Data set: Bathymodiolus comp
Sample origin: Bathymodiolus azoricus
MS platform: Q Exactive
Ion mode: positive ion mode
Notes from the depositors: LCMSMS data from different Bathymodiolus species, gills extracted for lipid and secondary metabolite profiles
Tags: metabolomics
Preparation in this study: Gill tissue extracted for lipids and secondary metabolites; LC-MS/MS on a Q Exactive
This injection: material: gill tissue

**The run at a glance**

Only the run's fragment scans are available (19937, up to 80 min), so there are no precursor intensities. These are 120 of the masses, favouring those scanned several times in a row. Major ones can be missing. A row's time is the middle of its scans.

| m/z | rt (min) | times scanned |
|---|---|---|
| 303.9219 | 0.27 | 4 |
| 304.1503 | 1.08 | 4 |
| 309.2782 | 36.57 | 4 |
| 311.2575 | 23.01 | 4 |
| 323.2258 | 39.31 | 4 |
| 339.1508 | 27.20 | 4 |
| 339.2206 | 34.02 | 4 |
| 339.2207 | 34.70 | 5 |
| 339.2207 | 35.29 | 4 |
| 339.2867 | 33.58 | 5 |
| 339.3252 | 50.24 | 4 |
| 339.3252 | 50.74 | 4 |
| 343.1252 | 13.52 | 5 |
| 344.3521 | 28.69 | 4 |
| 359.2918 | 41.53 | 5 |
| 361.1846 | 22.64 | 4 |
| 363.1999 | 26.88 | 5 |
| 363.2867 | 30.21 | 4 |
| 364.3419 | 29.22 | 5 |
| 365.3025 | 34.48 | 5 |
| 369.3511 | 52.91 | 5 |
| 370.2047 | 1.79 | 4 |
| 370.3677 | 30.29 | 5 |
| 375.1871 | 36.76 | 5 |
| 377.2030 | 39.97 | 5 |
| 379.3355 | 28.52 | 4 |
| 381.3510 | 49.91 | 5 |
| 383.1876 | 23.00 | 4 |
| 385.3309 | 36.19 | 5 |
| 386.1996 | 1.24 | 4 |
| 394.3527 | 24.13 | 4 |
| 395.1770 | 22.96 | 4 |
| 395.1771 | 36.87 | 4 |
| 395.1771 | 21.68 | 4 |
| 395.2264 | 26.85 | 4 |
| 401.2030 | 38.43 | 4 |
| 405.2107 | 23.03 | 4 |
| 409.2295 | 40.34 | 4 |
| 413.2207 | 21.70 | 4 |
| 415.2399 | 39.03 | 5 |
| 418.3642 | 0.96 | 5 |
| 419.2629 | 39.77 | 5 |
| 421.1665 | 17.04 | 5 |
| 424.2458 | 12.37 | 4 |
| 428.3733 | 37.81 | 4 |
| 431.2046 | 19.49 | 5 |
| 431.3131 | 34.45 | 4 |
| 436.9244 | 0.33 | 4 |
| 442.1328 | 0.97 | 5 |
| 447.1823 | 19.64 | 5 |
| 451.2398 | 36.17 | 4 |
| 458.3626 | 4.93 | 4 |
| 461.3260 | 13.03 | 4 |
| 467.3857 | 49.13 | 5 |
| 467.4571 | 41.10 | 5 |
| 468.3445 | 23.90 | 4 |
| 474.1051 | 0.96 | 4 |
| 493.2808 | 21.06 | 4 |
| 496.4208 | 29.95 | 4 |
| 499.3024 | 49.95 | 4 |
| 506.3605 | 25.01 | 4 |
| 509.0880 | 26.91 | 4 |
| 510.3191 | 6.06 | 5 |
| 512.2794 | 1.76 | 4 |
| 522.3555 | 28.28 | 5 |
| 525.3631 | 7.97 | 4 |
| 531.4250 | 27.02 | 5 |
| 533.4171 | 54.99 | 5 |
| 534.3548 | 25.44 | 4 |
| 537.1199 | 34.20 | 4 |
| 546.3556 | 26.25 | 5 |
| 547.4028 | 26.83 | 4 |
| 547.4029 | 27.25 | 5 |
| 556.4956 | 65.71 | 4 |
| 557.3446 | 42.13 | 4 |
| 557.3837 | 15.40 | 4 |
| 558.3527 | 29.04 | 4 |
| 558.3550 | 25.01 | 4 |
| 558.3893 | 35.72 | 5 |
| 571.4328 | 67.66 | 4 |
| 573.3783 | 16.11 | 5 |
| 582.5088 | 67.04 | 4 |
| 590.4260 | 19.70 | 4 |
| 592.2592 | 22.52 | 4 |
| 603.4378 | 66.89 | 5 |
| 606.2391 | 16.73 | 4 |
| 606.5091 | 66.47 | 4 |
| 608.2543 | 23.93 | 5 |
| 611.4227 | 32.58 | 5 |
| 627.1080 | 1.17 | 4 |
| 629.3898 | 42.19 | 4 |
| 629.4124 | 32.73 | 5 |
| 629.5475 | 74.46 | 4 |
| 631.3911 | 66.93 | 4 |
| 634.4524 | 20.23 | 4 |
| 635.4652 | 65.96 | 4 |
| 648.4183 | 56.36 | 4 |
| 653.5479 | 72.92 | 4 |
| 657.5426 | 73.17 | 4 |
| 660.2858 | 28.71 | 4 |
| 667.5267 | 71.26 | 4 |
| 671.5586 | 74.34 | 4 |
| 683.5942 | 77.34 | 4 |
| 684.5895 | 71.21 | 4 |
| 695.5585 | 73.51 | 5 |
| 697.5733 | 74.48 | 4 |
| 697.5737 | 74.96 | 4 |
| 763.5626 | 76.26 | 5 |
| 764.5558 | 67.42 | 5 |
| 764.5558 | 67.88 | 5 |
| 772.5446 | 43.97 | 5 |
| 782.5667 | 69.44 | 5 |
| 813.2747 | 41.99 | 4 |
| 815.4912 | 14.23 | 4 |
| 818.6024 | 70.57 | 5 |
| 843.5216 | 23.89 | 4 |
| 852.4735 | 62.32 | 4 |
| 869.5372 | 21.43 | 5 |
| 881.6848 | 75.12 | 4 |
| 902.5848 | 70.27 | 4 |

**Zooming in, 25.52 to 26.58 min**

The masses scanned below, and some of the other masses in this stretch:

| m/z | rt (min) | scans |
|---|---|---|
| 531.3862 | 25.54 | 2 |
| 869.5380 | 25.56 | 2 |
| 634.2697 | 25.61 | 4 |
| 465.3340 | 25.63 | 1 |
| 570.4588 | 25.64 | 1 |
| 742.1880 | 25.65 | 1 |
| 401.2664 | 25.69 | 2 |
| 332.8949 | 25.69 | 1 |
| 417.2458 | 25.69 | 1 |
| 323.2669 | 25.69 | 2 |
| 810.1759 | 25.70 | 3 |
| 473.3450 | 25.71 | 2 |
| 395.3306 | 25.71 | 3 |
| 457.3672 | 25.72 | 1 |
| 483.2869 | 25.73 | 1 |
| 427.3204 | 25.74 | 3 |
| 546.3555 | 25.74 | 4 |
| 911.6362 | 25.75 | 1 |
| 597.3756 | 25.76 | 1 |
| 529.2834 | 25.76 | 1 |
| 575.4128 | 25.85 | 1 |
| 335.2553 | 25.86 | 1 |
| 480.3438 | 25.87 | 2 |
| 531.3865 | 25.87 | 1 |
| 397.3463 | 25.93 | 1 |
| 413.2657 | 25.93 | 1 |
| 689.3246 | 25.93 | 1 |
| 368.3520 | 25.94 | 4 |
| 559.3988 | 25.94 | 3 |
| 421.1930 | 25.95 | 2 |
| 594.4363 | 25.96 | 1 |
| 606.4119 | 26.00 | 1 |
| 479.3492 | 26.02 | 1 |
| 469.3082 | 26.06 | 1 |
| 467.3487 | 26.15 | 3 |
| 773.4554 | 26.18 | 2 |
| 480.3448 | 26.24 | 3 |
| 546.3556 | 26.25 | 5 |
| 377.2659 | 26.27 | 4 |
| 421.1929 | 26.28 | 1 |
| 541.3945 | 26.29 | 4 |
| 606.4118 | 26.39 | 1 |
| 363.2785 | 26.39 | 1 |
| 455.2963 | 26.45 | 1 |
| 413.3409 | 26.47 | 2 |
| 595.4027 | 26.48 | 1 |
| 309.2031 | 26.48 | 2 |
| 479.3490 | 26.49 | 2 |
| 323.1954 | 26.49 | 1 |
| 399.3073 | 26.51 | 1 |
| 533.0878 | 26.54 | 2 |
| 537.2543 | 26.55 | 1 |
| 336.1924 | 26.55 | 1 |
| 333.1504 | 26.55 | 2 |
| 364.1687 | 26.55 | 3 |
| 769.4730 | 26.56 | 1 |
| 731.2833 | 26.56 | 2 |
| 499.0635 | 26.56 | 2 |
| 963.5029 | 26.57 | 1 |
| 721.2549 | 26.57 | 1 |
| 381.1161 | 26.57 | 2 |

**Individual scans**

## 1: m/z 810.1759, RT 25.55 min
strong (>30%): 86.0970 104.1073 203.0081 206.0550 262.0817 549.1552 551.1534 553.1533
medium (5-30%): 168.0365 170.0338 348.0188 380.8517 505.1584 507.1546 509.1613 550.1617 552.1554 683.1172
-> By mass alone: 104.1073 C5H14NO+, 86.0970 C5H12N+. No confident formula. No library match.

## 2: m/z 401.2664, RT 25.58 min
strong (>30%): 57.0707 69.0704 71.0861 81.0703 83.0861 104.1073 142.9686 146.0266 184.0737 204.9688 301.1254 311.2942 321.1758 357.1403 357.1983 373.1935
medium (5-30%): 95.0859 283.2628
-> By mass alone: 104.1073 C5H14NO+, 95.0859 C7H11+, 83.0861 C6H11+, 81.0703 C6H9+, 71.0861 C5H11+, 69.0704 C5H9+. No confident formula. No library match.

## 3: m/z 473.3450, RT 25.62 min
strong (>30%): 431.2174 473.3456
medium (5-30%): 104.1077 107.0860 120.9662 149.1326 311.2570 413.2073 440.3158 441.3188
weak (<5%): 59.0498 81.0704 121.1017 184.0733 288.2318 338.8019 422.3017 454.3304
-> By mass alone: 149.1326 C11H17+, 121.1017 C9H13+, 107.0860 C8H11+, 104.1077 C5H14NO+, 81.0704 C6H9+, 59.0498 C3H7O+. No confident formula. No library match.

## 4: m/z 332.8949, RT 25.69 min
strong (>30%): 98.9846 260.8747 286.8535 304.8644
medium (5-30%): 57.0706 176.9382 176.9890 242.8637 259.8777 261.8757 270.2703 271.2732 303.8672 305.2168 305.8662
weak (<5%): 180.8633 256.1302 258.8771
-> Likely inorganic or metal-containing ion.

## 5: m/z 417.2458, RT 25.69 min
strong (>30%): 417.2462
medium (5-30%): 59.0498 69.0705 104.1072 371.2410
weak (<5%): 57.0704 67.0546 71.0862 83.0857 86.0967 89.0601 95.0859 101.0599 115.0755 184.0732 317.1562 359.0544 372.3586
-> Precursor loses CH2O2 to 371.2410. By mass alone: 115.0755 C6H11O2+, 104.1072 C5H14NO+, 101.0599 C5H9O2+, 95.0859 C7H11+, 89.0601 C4H9O2+, 86.0967 C5H12N+, 83.0857 C6H11+, 71.0862 C5H11+, 69.0705 C5H9+, 67.0546 C5H7+, 59.0498 C3H7O+, 57.0704 C4H9+. No confident formula. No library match.

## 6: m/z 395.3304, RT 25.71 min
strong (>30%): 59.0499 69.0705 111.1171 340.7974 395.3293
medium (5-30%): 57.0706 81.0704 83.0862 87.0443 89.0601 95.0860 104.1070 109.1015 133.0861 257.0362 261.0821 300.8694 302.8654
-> By mass alone: 133.0861 C6H13O3+, 111.1171 C8H15+, 109.1015 C8H13+, 104.1070 C5H14NO+, 95.0860 C7H11+, 89.0601 C4H9O2+, 87.0443 C4H7O2+, 83.0862 C6H11+, 81.0704 C6H9+, 69.0705 C5H9+, 59.0499 C3H7O+, 57.0706 C4H9+. No confident formula. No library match.

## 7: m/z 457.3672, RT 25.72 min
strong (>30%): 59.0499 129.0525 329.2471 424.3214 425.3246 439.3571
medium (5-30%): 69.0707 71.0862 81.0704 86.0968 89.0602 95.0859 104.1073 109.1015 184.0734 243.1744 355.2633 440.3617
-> Precursor loses H2O to 439.3571. By mass alone: 109.1015 C8H13+, 104.1073 C5H14NO+, 95.0859 C7H11+, 89.0602 C4H9O2+, 86.0968 C5H12N+, 81.0704 C6H9+, 71.0862 C5H11+, 69.0707 C5H9+, 59.0499 C3H7O+. No confident formula. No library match.

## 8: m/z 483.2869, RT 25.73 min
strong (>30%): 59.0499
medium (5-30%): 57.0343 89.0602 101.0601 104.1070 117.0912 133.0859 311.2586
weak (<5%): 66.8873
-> By mass alone: 117.0912 C6H13O2+, 104.1070 C5H14NO+, 101.0601 C5H9O2+, 89.0602 C4H9O2+. No confident formula. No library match.

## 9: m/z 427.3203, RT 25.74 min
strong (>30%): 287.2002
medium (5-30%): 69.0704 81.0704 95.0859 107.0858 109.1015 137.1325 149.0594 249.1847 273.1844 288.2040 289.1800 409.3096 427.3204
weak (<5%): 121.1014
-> Ion formula C28H43O3+; adduct and structure open.

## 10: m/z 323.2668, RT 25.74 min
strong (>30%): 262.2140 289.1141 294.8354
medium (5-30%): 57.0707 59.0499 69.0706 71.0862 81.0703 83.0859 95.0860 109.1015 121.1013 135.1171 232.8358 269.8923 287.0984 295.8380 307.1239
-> By mass alone: 121.1013 C9H13+, 109.1015 C8H13+, 95.0860 C7H11+, 83.0859 C6H11+, 81.0703 C6H9+, 71.0862 C5H11+, 69.0706 C5H9+. No confident formula. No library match.

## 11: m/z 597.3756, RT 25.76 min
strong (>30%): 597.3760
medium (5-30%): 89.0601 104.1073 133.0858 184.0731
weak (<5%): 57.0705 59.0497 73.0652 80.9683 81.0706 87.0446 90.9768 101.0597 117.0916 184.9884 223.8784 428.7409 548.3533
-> By mass alone: 117.0916 C6H13O2+, 104.1073 C5H14NO+, 101.0597 C5H9O2+, 89.0601 C4H9O2+, 87.0446 C4H7O2+, 81.0706 C6H9+, 73.0652 C4H9O+, 59.0497 C3H7O+, 57.0705 C4H9+. No confident formula. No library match.

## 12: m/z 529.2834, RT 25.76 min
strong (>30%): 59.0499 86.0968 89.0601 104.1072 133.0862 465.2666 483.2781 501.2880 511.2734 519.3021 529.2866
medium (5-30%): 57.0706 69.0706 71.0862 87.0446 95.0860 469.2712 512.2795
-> Precursor loses H2O to 511.2734. By mass alone: 133.0862 C6H13O3+, 104.1072 C5H14NO+, 95.0860 C7H11+, 89.0601 C4H9O2+, 87.0446 C4H7O2+, 86.0968 C5H12N+, 71.0862 C5H11+, 69.0706 C5H9+, 59.0499 C3H7O+, 57.0706 C4H9+. No confident formula. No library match.

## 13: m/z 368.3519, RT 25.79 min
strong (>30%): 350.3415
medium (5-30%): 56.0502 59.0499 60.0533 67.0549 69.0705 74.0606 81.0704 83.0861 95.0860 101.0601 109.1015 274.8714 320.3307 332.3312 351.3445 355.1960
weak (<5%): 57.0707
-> Likely formula C23H45NO2 ([M+H]+, ion C23H46NO2+).
Assigned peaks:
  350.3415 C23H44NO+
  332.3312 C23H42N+
  109.1015 C8H13+
  101.0601 C5H9O2+
  95.0860 C7H11+
  83.0861 C6H11+
  81.0704 C6H9+
  74.0606 C3H8NO+
  69.0705 C5H9+
  67.0549 C5H7+
  59.0499 C3H7O+
  57.0707 C4H9+
  56.0502 C3H6N+

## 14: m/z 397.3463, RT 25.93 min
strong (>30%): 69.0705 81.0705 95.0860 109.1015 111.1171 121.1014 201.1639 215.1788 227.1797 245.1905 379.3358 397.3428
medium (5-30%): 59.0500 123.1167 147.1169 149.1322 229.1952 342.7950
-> Tentative formulas, best first: C28H45O+ 0.96. If C28H45O+: assigned product ions: 379.3358 C28H43+, 245.1905 C17H25O+, 229.1952 C17H25+, 227.1797 C17H23+, 201.1639 C15H21+, 149.1322 C11H17+, 147.1169 C11H15+, 123.1167 C9H15+, 121.1014 C9H13+, 111.1171 C8H15+, 109.1015 C8H13+, 95.0860 C7H11+, 81.0705 C6H9+, 69.0705 C5H9+, 59.0500 C3H7O+. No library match.

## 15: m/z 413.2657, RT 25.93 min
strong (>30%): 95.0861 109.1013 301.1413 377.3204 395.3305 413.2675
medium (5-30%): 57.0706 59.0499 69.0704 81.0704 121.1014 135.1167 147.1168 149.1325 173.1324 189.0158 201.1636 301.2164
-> Best ion formula, uncertain: C24H38NaO4+.
Assigned peaks:
  413.2675 precursor
  301.2164 C20H29O2+
  301.1413 C16H22NaO4+
  201.1636 C15H21+
  189.0158 C8H6NaO4+
  173.1324 C13H17+
  149.1325 C11H17+
  147.1168 C11H15+
  135.1167 C10H15+
  121.1014 C9H13+
  109.1013 C8H13+
  95.0861 C7H11+
  81.0704 C6H9+
  69.0704 C5H9+
  59.0499 C3H7O+
  57.0706 C4H9+

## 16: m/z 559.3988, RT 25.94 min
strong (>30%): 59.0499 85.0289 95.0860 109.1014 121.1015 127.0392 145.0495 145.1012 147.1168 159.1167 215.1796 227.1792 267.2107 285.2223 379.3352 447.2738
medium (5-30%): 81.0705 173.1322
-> Ion formula C34H55O6+; adduct and structure open. Likely class: Steroids and steroid derivatives.
Assigned peaks:
  447.2738 C26H39O6+
  285.2223 C20H29O+
  267.2107 C20H27+
  227.1792 C17H23+
  215.1796 C16H23+
  173.1322 C13H17+
  159.1167 C12H15+
  147.1168 C11H15+
  145.1012 C11H13+
  145.0495 C6H9O4+
  127.0392 C6H7O3+
  121.1015 C9H13+
  109.1014 C8H13+
  95.0860 C7H11+
  85.0289 C4H5O2+
  81.0705 C6H9+
  59.0499 C3H7O+

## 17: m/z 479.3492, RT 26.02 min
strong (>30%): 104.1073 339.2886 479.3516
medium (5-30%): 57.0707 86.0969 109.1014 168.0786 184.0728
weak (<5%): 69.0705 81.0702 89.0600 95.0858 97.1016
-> By mass alone: 109.1014 C8H13+, 104.1073 C5H14NO+, 86.0969 C5H12N+. No confident formula. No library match.

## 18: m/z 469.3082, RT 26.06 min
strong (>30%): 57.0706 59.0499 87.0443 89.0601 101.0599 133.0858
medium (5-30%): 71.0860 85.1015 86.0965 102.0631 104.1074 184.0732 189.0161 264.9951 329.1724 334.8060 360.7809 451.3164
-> By mass alone: 104.1074 C5H14NO+, 101.0599 C5H9O2+, 89.0601 C4H9O2+, 87.0443 C4H7O2+, 86.0965 C5H12N+, 85.1015 C6H13+, 71.0860 C5H11+, 59.0499 C3H7O+, 57.0706 C4H9+. No confident formula. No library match.

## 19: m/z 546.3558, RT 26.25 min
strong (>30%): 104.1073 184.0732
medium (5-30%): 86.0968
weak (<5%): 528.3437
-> Likely the lipid LPC 20:3 (C28H52NO7P, [M+H]+).
Assigned peaks:
  184.0732 C5H15NO4P+
  104.1073 C5H14NO+
  86.0968 C5H12N+

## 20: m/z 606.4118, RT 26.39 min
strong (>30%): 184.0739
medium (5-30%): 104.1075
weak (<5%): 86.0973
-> Likely the lipid PC 23:1 (C31H60NO8P, [M+H]+).
Assigned peaks:
  184.0739 C5H15NO4P+
  104.1075 C5H14NO+
  86.0973 C5H12N+

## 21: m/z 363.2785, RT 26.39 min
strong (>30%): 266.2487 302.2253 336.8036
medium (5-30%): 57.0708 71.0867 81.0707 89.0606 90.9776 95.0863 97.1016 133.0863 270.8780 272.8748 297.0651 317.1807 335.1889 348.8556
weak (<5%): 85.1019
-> By mass alone: 133.0863 C6H13O3+, 97.1016 C7H13+, 95.0863 C7H11+, 81.0707 C6H9+. No confident formula. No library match.

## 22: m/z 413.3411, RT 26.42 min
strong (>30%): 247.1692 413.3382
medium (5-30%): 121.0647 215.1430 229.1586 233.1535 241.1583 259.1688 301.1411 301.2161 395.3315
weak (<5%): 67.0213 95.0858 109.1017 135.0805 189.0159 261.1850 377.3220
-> Precursor loses H2O to 395.3315, 2 H2O to 377.3220. By mass alone: 135.0805 C9H11O+, 109.1017 C8H13+, 95.0858 C7H11+. No confident formula. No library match.

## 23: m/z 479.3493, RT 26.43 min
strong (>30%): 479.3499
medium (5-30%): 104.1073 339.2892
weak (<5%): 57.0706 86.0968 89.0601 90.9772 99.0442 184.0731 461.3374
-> Tentative formulas, best first: C27H47N2O5+ 0.68. The first would be C27H46N2O5 as [M+H]+. If C27H47N2O5+: assigned ions: 461.3374 C27H45N2O4+, 339.2892 C21H39O3+, 104.1073 C5H14NO+, 99.0442 C5H7O2+, 86.0968 C5H12N+, 57.0706 C4H9+. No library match.

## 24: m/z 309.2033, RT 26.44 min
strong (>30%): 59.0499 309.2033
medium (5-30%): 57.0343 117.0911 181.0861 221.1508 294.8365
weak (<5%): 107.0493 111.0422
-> Tentatively 2,2,4-Trimethyl-1,3-pentadienol diisobutyrate, CC(C)C(=O)OCC(C)(C)C(OC(=O)C(C)C)C(C)C (C16H30O4, [M+Na]+).
Candidates for C16H30O4 [M+Na]+, with the chance of each:
  2,2,4-Trimethyl-1,3-pentadienol diisobutyrate, CC(C)C(=O)OCC(C)(C)C(OC(=O)C(C)C)C(C)C: 0.52
  none of these: 0.48
Assigned peaks:
  309.2033 precursor
  221.1508 C12H22NaO2+
  117.0911 C6H13O2+
  111.0422 C4H8NaO2+
  107.0493 C7H7O+
  59.0499 C3H7O+
  57.0343 C3H5O+

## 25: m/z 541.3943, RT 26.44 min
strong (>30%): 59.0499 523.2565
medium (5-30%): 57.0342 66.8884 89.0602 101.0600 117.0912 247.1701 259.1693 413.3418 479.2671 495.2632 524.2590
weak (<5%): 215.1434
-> Tentatively PPG (9), CC(O)COC(C)COC(C)COC(C)COC(C)COC(C)COC(C)COC(C)COC(C)CO (C27H56O10, [M+H]+). Likely class: Organooxygen compounds. This scan alone may not settle the call.
Candidates for C27H56O10 [M+H]+, with the chance of each:
  PPG (9), CC(O)COC(C)COC(C)COC(C)COC(C)COC(C)COC(C)COC(C)COC(C)CO: 0.68
  none of these: 0.32
Assigned peaks:
  259.1693 C17H23O2+
  247.1701 C16H23O2+
  215.1434 C15H19O+
  117.0912 C6H13O2+
  101.0600 C5H9O2+
  89.0602 C4H9O2+
  59.0499 C3H7O+
  57.0342 C3H5O+

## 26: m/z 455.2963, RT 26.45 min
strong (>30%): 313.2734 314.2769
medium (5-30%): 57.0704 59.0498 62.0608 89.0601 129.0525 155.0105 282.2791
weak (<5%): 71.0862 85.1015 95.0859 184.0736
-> Likely the lipid LPE 16:0 (C21H44NO7P, [M+H]+). The selected precursor is its M+1 isotope peak.

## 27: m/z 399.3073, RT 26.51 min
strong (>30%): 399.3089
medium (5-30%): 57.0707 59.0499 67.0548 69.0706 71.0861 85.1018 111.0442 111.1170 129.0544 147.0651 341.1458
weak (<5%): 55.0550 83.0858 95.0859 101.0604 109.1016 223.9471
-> By mass alone: 111.1170 C8H15+, 111.0442 C6H7O2+, 109.1016 C8H13+, 101.0604 C5H9O2+, 95.0859 C7H11+, 85.1018 C6H13+, 83.0858 C6H11+, 71.0861 C5H11+, 69.0706 C5H9+, 67.0548 C5H7+, 59.0499 C3H7O+, 55.0550 C4H7+. No confident formula. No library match.

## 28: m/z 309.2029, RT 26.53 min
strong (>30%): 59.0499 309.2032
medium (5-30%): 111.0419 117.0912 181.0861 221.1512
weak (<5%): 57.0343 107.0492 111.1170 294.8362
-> Tentatively 2,2,4-Trimethyl-1,3-pentadienol diisobutyrate, CC(C)C(=O)OCC(C)(C)C(OC(=O)C(C)C)C(C)C (C16H30O4, [M+Na]+).
Candidates for C16H30O4 [M+Na]+, with the chance of each:
  2,2,4-Trimethyl-1,3-pentadienol diisobutyrate, CC(C)C(=O)OCC(C)(C)C(OC(=O)C(C)C)C(C)C: 0.52
  none of these: 0.48
Assigned peaks:
  309.2032 precursor
  221.1512 C12H22NaO2+
  117.0912 C6H13O2+
  111.1170 C8H15+
  111.0419 C4H8NaO2+
  107.0492 C7H7O+
  59.0499 C3H7O+
  57.0343 C3H5O+

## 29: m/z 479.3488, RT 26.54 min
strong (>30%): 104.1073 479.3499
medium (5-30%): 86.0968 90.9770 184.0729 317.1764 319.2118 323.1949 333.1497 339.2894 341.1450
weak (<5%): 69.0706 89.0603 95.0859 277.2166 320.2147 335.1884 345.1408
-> By mass alone: 104.1073 C5H14NO+, 95.0859 C7H11+, 89.0603 C4H9O2+, 86.0968 C5H12N+, 69.0706 C5H9+. Tentative formulas, best first: C27H47N2O5+ 0.31. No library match.

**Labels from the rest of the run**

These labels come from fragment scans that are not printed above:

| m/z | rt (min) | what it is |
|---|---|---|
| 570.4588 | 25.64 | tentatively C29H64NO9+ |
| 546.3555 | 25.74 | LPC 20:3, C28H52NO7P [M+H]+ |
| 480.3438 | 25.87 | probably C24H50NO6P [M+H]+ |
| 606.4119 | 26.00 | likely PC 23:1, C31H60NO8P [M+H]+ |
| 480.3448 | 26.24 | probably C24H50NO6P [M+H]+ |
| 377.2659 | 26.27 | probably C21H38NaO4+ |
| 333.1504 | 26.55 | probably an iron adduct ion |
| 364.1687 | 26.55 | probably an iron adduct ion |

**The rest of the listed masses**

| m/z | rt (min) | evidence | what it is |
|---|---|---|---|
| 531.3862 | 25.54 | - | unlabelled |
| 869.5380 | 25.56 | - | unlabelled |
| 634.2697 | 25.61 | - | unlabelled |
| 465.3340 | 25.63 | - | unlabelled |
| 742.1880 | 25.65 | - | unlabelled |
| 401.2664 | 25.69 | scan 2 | unlabelled |
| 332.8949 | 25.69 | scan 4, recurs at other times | probably an inorganic or metal-containing ion (perhaps background, or a peak's tail) |
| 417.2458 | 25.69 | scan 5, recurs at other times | unlabelled (perhaps background, or a peak's tail) |
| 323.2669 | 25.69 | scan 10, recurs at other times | unlabelled (perhaps background, or a peak's tail) |
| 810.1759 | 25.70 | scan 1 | unlabelled |
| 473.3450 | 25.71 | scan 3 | unlabelled |
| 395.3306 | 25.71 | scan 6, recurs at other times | unlabelled (perhaps background, or a peak's tail) |
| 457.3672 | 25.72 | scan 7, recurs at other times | unlabelled (perhaps background, or a peak's tail) |
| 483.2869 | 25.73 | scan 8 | unlabelled |
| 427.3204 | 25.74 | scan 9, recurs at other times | probably C28H43O3+ (perhaps background, or a peak's tail) |
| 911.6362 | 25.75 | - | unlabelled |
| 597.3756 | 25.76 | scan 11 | unlabelled |
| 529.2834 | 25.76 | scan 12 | unlabelled |
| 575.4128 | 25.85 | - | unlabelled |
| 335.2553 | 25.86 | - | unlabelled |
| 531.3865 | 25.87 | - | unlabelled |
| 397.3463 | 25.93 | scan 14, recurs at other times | unlabelled (perhaps background, or a peak's tail) |
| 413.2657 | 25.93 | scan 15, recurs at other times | tentatively C24H38NaO4+ (perhaps background, or a peak's tail) |
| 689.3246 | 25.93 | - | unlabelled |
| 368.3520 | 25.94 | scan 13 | probably C23H45NO2 [M+H]+ |
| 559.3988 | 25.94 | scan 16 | C34H55O6+ |
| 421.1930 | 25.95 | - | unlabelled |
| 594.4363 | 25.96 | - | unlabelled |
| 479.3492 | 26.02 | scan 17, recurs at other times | unlabelled (perhaps background, or a peak's tail) |
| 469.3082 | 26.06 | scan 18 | unlabelled |
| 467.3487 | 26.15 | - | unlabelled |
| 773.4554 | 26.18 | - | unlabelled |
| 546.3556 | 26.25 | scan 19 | likely LPC 20:3, C28H52NO7P [M+H]+ |
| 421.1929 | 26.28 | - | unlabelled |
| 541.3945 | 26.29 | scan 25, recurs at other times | tentatively PPG (9), C27H56O10 [M+H]+, usually a lab contaminant (perhaps background, or a peak's tail) |
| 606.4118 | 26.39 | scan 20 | likely PC 23:1, C31H60NO8P [M+H]+ |
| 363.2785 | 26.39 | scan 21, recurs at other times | unlabelled (perhaps background, or a peak's tail) |
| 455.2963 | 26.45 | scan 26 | perhaps an isotope peak of C21H45NO7P+ |
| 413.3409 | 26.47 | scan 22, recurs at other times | unlabelled (perhaps background, or a peak's tail) |
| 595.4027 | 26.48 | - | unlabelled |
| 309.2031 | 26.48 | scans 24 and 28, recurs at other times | tentatively 2,2,4-Trimethyl-1,3-pentadienol diisobutyrate, C16H30O4 [M+Na]+, usually a lab contaminant (perhaps background, or a peak's tail) |
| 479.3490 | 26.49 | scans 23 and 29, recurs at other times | unlabelled (perhaps background, or a peak's tail) |
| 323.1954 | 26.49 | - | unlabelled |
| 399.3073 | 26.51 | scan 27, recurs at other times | unlabelled (perhaps background, or a peak's tail) |
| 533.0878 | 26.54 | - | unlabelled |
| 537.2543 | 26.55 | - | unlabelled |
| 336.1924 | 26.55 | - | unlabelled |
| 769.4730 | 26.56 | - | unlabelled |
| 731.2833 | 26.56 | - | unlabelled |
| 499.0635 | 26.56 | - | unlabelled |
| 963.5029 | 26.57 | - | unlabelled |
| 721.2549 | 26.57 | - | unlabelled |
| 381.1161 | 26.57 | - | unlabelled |